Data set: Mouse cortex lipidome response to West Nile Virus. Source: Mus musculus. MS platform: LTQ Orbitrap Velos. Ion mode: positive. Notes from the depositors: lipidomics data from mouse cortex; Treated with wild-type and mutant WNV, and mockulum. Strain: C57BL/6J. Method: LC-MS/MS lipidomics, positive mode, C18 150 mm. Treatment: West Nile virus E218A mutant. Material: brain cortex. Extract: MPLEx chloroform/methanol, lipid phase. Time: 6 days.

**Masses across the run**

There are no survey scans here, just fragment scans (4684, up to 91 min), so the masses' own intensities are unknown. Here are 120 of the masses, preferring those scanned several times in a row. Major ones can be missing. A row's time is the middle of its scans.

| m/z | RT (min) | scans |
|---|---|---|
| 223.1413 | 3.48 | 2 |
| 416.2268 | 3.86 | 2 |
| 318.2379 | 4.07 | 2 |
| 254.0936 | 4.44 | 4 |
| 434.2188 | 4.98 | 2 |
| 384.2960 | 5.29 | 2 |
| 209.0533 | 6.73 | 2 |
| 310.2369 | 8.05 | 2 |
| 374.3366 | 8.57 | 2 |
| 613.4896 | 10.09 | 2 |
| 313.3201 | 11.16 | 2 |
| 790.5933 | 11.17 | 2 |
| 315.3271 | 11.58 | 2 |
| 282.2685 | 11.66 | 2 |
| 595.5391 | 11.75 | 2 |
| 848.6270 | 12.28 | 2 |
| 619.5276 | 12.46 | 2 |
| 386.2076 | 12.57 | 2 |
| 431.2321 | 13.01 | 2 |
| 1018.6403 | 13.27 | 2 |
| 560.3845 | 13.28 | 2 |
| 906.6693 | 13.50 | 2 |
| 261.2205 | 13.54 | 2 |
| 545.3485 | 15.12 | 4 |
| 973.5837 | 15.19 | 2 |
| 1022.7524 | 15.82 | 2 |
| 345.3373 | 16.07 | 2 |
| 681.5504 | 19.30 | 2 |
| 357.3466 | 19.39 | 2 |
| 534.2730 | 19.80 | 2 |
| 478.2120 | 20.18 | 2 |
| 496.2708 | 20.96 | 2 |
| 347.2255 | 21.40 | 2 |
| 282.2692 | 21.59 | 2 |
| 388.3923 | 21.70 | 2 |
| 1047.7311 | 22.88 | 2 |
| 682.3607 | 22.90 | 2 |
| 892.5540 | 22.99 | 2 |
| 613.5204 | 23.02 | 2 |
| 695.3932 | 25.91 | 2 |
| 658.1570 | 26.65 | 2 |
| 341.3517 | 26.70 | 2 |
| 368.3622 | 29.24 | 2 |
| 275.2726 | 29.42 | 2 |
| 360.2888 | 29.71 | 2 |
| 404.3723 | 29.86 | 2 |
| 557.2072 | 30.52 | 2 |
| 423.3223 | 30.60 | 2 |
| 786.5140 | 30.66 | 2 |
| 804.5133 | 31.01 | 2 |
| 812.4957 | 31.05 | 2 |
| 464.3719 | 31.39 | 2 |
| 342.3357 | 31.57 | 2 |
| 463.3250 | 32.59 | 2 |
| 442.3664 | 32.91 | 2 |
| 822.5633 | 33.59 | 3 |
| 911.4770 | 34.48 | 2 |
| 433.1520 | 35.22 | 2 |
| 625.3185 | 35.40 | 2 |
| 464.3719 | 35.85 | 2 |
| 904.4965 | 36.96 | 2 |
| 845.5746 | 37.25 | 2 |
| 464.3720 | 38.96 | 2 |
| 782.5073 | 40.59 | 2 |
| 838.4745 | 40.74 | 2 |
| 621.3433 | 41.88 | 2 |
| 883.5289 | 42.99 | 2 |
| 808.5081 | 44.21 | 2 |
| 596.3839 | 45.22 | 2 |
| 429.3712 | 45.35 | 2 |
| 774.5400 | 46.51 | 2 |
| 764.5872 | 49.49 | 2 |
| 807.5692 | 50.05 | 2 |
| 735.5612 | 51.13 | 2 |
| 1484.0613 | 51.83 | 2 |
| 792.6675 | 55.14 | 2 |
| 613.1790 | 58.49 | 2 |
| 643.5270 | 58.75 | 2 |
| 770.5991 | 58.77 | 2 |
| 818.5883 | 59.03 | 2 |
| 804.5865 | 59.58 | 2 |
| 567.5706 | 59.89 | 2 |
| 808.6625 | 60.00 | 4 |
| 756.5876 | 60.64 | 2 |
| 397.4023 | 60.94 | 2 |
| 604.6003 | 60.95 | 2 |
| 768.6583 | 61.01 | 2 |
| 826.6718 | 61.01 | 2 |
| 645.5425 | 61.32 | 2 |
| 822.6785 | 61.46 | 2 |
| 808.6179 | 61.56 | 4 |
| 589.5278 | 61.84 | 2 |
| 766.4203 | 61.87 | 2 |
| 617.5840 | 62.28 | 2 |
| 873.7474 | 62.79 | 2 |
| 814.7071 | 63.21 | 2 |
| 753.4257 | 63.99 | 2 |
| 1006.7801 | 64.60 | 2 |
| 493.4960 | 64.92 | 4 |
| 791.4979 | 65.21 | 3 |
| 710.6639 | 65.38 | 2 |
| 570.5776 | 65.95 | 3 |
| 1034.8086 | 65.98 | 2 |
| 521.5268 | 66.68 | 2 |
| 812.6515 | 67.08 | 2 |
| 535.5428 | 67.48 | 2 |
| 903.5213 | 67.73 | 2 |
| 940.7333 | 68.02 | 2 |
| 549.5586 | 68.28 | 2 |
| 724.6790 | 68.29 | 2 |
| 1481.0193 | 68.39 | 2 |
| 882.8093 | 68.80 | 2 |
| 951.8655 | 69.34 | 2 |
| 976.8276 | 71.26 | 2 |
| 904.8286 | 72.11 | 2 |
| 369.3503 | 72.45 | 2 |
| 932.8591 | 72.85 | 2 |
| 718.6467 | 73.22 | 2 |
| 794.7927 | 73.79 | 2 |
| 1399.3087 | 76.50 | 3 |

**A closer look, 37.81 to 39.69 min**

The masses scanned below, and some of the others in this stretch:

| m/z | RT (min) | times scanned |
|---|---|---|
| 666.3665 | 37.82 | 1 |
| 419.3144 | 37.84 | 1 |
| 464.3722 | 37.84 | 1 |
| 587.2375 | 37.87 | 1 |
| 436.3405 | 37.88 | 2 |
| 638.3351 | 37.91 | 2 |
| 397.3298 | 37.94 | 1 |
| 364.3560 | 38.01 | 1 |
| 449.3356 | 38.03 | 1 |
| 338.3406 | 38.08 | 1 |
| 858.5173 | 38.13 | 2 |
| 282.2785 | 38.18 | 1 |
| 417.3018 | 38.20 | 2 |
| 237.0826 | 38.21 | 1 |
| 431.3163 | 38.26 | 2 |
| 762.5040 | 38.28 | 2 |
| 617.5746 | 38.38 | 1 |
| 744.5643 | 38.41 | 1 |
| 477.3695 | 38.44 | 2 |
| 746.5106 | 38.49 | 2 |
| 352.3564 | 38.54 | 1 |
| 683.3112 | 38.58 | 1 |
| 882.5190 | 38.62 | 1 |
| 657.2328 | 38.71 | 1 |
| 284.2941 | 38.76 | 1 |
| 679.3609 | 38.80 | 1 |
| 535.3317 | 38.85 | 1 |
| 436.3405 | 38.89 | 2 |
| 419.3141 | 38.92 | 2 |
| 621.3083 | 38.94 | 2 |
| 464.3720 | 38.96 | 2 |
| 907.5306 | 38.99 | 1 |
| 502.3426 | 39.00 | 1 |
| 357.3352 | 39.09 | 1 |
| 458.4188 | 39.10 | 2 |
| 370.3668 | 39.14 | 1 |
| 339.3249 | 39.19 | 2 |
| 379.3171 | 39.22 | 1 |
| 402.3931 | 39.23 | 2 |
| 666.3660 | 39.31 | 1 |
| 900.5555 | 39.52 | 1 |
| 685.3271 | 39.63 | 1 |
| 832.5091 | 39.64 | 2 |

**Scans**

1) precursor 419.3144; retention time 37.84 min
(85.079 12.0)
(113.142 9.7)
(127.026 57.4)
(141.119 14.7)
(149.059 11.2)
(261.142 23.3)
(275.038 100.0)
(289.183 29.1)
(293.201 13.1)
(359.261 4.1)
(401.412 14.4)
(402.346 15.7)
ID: Ion formula C26H43O4+; adduct and structure open. This scan alone may not settle the call. Much of the strong signal is not assigned to this ion.

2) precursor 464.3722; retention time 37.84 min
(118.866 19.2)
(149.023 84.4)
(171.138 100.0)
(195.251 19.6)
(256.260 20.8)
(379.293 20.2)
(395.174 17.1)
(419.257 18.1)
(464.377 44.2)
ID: Ion formula C28H50NO4+; adduct and structure open. Likely class: Benzene and substituted derivatives.
Fragment ions:
- 149.023: C8H5O3+
- 171.138: C10H19O2+
- 464.377: precursor
Chance of each structure for C28H46O4 [M+NH4]+:
- Didecyl phthalate, CCCCCCCCCCOC(=O)c1ccccc1C(=O)OCCCCCCCCCC: 0.29
- other: 0.71

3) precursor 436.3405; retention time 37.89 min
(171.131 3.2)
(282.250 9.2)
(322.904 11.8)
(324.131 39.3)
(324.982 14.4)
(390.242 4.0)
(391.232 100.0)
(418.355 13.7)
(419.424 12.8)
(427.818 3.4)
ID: Tentative composition C26H46NO4+. Much of the strong signal is not assigned to this ion.

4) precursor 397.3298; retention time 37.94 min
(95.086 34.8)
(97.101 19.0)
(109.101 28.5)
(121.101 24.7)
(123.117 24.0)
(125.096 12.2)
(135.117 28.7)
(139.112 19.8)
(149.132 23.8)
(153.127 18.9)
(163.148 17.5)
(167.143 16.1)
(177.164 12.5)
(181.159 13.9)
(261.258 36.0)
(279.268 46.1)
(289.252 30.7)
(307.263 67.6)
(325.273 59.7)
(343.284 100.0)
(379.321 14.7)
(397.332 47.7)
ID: Ion formula C24H45O4+; adduct and structure open.
Fragment ions:
- 95.086: C7H11+
- 97.101: C7H13+
- 109.101: C8H13+
- 121.101: C9H13+
- 123.117: C9H15+
- 125.096: C8H13O+
- 135.117: C10H15+
- 139.112: C9H15O+
- 149.132: C11H17+
- 153.127: C10H17O+
- 163.148: C12H19+
- 167.143: C11H19O+
- 177.164: C13H21+
- 181.159: C12H21O+
- 261.258: C19H33+
- 279.268: C19H35O+
- 307.263: C20H35O2+
- 325.273: C20H37O3+
- 343.284: C20H39O4+
- 379.321: C24H43O3+
- 397.332: precursor
Chance of each structure for C24H44O4 [M+H]+:
- 1,6-dioxacyclohexacosane-7,26-dione, O=C1CCCCCCCCCCCCCCCCCCC(=O)OCCCCO1: 0.11
- other: 0.89

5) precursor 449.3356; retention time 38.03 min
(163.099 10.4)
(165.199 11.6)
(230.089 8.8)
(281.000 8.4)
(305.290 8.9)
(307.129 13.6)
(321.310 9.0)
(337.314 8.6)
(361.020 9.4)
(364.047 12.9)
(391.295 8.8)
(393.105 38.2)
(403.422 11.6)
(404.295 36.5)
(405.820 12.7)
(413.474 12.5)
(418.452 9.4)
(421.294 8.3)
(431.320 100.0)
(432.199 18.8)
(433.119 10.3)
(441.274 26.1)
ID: Tentative composition C26H45N2O4+. This scan alone may not settle the call.

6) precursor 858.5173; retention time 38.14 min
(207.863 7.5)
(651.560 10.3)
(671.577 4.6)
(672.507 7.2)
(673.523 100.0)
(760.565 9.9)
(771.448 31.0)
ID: Ion formula C46H78NNaO10P+; adduct and structure open. This scan alone may not settle the call.

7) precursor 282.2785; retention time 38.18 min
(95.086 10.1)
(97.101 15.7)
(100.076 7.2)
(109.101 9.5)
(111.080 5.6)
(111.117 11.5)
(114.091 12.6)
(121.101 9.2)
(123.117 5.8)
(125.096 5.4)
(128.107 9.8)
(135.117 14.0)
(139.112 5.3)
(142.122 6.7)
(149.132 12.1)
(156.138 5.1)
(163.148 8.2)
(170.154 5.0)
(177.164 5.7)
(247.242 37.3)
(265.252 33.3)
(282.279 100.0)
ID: Tentatively the lipid FA 18:1 amide (C18H35NO, [M+H]+).
Fragment ions:
- 95.086: C7H11+
- 97.101: C7H13+
- 100.076: C5H10NO+
- 109.101: C8H13+
- 111.080: C7H11O+
- 111.117: C8H15+
- 114.091: C6H12NO+
- 121.101: C9H13+
- 123.117: C9H15+
- 125.096: C8H13O+
- 128.107: C7H14NO+
- 135.117: C10H15+
- 139.112: C9H15O+
- 142.122: C8H16NO+
- 149.132: C11H17+
- 156.138: C9H18NO+
- 170.154: C10H20NO+
- 247.242: C18H31+
- 265.252: C18H33O+
- 282.279: precursor

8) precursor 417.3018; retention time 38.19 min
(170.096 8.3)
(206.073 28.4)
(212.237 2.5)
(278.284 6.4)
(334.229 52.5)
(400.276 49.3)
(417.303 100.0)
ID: Precursor loses NH3 to 400.276. Low-mass fragments fit 170.096 C12H12N+. Tentative formulas, best first: C26H42ClN2+ 0.45. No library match.

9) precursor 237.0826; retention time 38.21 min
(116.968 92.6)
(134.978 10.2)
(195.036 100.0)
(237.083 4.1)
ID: Reads as inorganic or metal-containing ion.

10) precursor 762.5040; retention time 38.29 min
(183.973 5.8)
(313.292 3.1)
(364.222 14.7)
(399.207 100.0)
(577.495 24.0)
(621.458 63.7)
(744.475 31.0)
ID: Ion formula C43H73NO8P+; adduct and structure open. Likely class: Glycerophospholipids. This scan alone may not settle the call.
Fragment ions:
- 364.222: C21H32O5+•
- 399.207: C24H32O3P+
- 744.475: C43H69O8P+•

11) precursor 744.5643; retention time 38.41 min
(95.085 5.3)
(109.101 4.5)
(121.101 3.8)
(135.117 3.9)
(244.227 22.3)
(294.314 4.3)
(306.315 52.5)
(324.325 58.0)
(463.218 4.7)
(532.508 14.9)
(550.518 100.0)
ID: Ion C41H78NO10+, likely [M+H]+ of C41H77NO10; structure open. Likely class: Sphingolipids.
Fragment ions:
- 95.085: C7H11+
- 109.101: C8H13+
- 244.227: C14H30NO2+
- 294.314: C20H40N+
- 306.315: C21H40N+
- 324.325: C21H42NO+
- 532.508: C35H66NO2+
- 550.518: C35H68NO3+
Chance of each structure for C41H77NO10 [M+H]+:
- CCCCCCCCCCCCC(O)C(=O)NC(COC1OC(C(=O)O)C(O)C(O)C1O)C(O)CCCCCCCCCC1CC1CCCCCC: 0.50
- other: 0.50

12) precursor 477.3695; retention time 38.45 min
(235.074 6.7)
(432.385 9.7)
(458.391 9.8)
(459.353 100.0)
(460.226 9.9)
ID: Tentative composition C28H49N2O4+. This scan alone may not settle the call.

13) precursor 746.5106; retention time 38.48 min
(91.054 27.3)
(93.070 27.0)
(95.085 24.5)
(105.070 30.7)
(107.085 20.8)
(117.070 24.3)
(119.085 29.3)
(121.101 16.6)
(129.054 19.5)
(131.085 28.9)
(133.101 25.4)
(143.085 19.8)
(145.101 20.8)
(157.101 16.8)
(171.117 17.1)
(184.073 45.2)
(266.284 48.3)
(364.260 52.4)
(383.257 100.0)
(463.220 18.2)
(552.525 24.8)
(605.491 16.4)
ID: Tentative composition C43H73NO7P+.
Fragment ions:
- 91.054: C7H7+
- 93.070: C7H9+
- 95.085: C7H11+
- 105.070: C8H9+
- 107.085: C8H11+
- 117.070: C9H9+
- 119.085: C9H11+
- 121.101: C9H13+
- 129.054: C6H9O3+
- 131.085: C10H11+
- 133.101: C10H13+
- 143.085: C11H11+
- 145.101: C11H13+
- 157.101: C12H13+
- 171.117: C13H15+
- 184.073: C5H15NO4P+
- 266.284: C18H36N+
- 364.260: C18H39NO4P+
- 383.257: C25H35O3+

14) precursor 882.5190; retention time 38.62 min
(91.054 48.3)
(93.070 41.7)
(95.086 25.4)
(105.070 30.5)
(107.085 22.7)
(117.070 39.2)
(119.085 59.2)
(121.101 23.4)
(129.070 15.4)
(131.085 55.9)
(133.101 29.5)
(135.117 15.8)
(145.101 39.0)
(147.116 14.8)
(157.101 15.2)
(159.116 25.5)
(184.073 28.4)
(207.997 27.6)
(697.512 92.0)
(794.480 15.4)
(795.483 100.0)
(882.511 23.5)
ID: Tentative composition C50H77NO10P+.
Fragment ions:
- 91.054: C7H7+
- 93.070: C7H9+
- 95.086: C7H11+
- 105.070: C8H9+
- 107.085: C8H11+
- 117.070: C9H9+
- 119.085: C9H11+
- 121.101: C9H13+
- 129.070: C10H9+
- 131.085: C10H11+
- 133.101: C10H13+
- 135.117: C10H15+
- 145.101: C11H13+
- 147.116: C11H15+
- 157.101: C12H13+
- 159.116: C12H15+
- 184.073: C5H15NO4P+

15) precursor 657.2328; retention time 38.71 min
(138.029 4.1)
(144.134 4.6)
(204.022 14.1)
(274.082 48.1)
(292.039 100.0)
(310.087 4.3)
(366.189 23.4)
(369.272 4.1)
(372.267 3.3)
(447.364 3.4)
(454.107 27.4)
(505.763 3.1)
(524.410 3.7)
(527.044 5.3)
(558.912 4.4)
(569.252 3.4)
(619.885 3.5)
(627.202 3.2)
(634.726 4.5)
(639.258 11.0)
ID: Tentative composition C25H41N2O18+. This scan alone may not settle the call.
Fragment ions:
- 274.082: C15H14O5+•
- 310.087: C21H12NO2+
- 454.107: C15H22N2O14+•

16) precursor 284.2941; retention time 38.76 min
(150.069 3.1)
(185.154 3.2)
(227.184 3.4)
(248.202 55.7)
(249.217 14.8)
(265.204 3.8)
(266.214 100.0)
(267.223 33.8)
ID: Tentative composition C18H38NO+. Much of the strong signal is not assigned to this ion.

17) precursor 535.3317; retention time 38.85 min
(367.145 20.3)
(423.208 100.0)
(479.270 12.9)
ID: Precursor loses C4H8 to 479.270. Tentative formulas, best first: C24H47N4O9+ 0.08. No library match.

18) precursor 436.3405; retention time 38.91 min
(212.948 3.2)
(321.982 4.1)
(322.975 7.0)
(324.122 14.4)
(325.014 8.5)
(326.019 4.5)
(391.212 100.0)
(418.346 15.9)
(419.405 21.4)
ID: Tentative composition C26H46NO4+. This scan alone may not settle the call. Much of the strong signal is not assigned to this ion.

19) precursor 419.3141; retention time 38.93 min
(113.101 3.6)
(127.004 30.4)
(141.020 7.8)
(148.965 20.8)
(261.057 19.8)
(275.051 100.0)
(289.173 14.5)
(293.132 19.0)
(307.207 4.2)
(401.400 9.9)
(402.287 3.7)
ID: Ion formula C26H43O4+; adduct and structure open. This scan alone may not settle the call. Much of the strong signal is not assigned to this ion.

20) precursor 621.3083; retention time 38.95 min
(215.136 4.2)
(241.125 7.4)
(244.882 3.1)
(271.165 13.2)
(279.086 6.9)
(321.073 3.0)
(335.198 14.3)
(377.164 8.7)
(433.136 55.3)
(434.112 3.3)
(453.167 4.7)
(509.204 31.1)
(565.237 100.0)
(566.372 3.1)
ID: Ion formula C33H51O7P2+; adduct and structure open. This scan alone may not settle the call.

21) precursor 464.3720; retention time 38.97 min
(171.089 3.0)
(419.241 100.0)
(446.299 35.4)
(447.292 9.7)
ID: Tentative composition C28H50NO4+. This scan alone may not settle the call. Much of the strong signal is not assigned to this ion.

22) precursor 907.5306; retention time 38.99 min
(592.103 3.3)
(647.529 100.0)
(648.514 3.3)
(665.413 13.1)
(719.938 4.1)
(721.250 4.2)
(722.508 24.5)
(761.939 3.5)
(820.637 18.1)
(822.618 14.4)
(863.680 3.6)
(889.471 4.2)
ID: Probably PI 40:8, C49H79O13P, as [M+H]+. This scan alone may not settle the call.

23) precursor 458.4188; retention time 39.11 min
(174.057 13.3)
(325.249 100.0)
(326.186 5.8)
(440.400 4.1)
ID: Ion formula C27H56NO4+; adduct and structure open. This scan alone may not settle the call. Much of the strong signal is not assigned to this ion.

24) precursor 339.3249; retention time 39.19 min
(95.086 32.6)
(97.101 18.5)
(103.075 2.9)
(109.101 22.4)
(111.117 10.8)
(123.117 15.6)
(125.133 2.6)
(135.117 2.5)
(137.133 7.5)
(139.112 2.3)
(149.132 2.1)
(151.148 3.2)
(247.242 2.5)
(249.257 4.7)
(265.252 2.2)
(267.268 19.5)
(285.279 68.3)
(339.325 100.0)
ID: Ion formula C22H43O2+; adduct and structure open.
Fragment ions:
- 95.086: C7H11+
- 97.101: C7H13+
- 103.075: C5H11O2+
- 109.101: C8H13+
- 111.117: C8H15+
- 123.117: C9H15+
- 137.133: C10H17+
- 151.148: C11H19+
- 249.257: C18H33+
- 267.268: C18H35O+
- 285.279: C18H37O2+
- 339.325: precursor

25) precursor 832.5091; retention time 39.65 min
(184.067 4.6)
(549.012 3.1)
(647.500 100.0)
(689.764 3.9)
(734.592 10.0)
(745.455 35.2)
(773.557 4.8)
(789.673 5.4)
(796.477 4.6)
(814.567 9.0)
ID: PS 40:8, C46H74NO10P, [M+H]+; phosphatidylserine by its class-specific fragments.

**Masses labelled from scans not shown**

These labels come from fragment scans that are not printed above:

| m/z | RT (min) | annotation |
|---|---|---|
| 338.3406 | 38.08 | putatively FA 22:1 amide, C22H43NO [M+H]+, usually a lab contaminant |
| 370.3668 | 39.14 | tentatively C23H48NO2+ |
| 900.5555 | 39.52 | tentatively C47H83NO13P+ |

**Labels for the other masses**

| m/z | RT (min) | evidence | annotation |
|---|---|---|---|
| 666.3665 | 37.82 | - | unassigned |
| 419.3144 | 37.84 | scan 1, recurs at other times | probably C26H43O4+ (the spectrum may be mixed) (perhaps background, or a peak's tail) |
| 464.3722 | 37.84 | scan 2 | C28H50NO4+ |
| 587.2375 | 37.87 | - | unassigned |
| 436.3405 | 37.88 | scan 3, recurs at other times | tentatively C26H46NO4+ (the spectrum may be mixed) (perhaps background, or a peak's tail) |
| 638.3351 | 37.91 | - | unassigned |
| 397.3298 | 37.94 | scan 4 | C24H45O4+ |
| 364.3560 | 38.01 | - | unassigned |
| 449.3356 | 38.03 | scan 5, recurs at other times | tentatively C26H45N2O4+ (perhaps background, or a peak's tail) |
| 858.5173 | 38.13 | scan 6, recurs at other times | probably C46H78NNaO10P+ (perhaps background, or a peak's tail) |
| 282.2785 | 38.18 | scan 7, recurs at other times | tentatively FA 18:1 amide, C18H35NO [M+H]+, usually a lab contaminant (perhaps background, or a peak's tail) |
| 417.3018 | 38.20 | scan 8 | unassigned |
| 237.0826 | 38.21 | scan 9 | probably an inorganic or metal-containing ion |
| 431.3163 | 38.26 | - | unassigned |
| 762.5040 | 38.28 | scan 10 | probably C43H73NO8P+ |
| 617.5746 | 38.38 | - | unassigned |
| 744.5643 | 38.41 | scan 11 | probably C41H77NO10 [M+H]+ |
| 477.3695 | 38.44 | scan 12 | tentatively C28H49N2O4+ |
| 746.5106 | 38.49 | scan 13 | tentatively C43H73NO7P+ |
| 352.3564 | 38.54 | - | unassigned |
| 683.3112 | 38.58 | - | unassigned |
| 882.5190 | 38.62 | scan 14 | tentatively C50H77NO10P+ |
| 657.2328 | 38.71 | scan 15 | tentatively C25H41N2O18+ |
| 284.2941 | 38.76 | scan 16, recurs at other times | tentatively C18H38NO+ (the spectrum may be mixed) (perhaps background, or a peak's tail) |
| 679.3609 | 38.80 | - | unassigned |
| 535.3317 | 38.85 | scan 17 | unassigned |
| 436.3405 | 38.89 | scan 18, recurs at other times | tentatively C26H46NO4+ (the spectrum may be mixed) (perhaps background, or a peak's tail) |
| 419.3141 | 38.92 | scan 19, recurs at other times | probably C26H43O4+ (the spectrum may be mixed) (perhaps background, or a peak's tail) |
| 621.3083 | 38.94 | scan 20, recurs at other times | probably C33H51O7P2+ (perhaps background, or a peak's tail) |
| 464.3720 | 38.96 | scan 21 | tentatively C28H50NO4+ (the spectrum may be mixed) |
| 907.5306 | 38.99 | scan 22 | likely PI 40:8, C49H79O13P [M+H]+ |
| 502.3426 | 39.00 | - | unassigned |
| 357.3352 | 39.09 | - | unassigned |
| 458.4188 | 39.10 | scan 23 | probably C27H56NO4+ (the spectrum may be mixed) |
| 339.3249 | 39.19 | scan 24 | C22H43O2+ |
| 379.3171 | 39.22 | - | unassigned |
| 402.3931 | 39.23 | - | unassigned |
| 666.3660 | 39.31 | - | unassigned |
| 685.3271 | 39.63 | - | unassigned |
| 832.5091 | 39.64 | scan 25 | PS 40:8, C46H74NO10P [M+H]+ |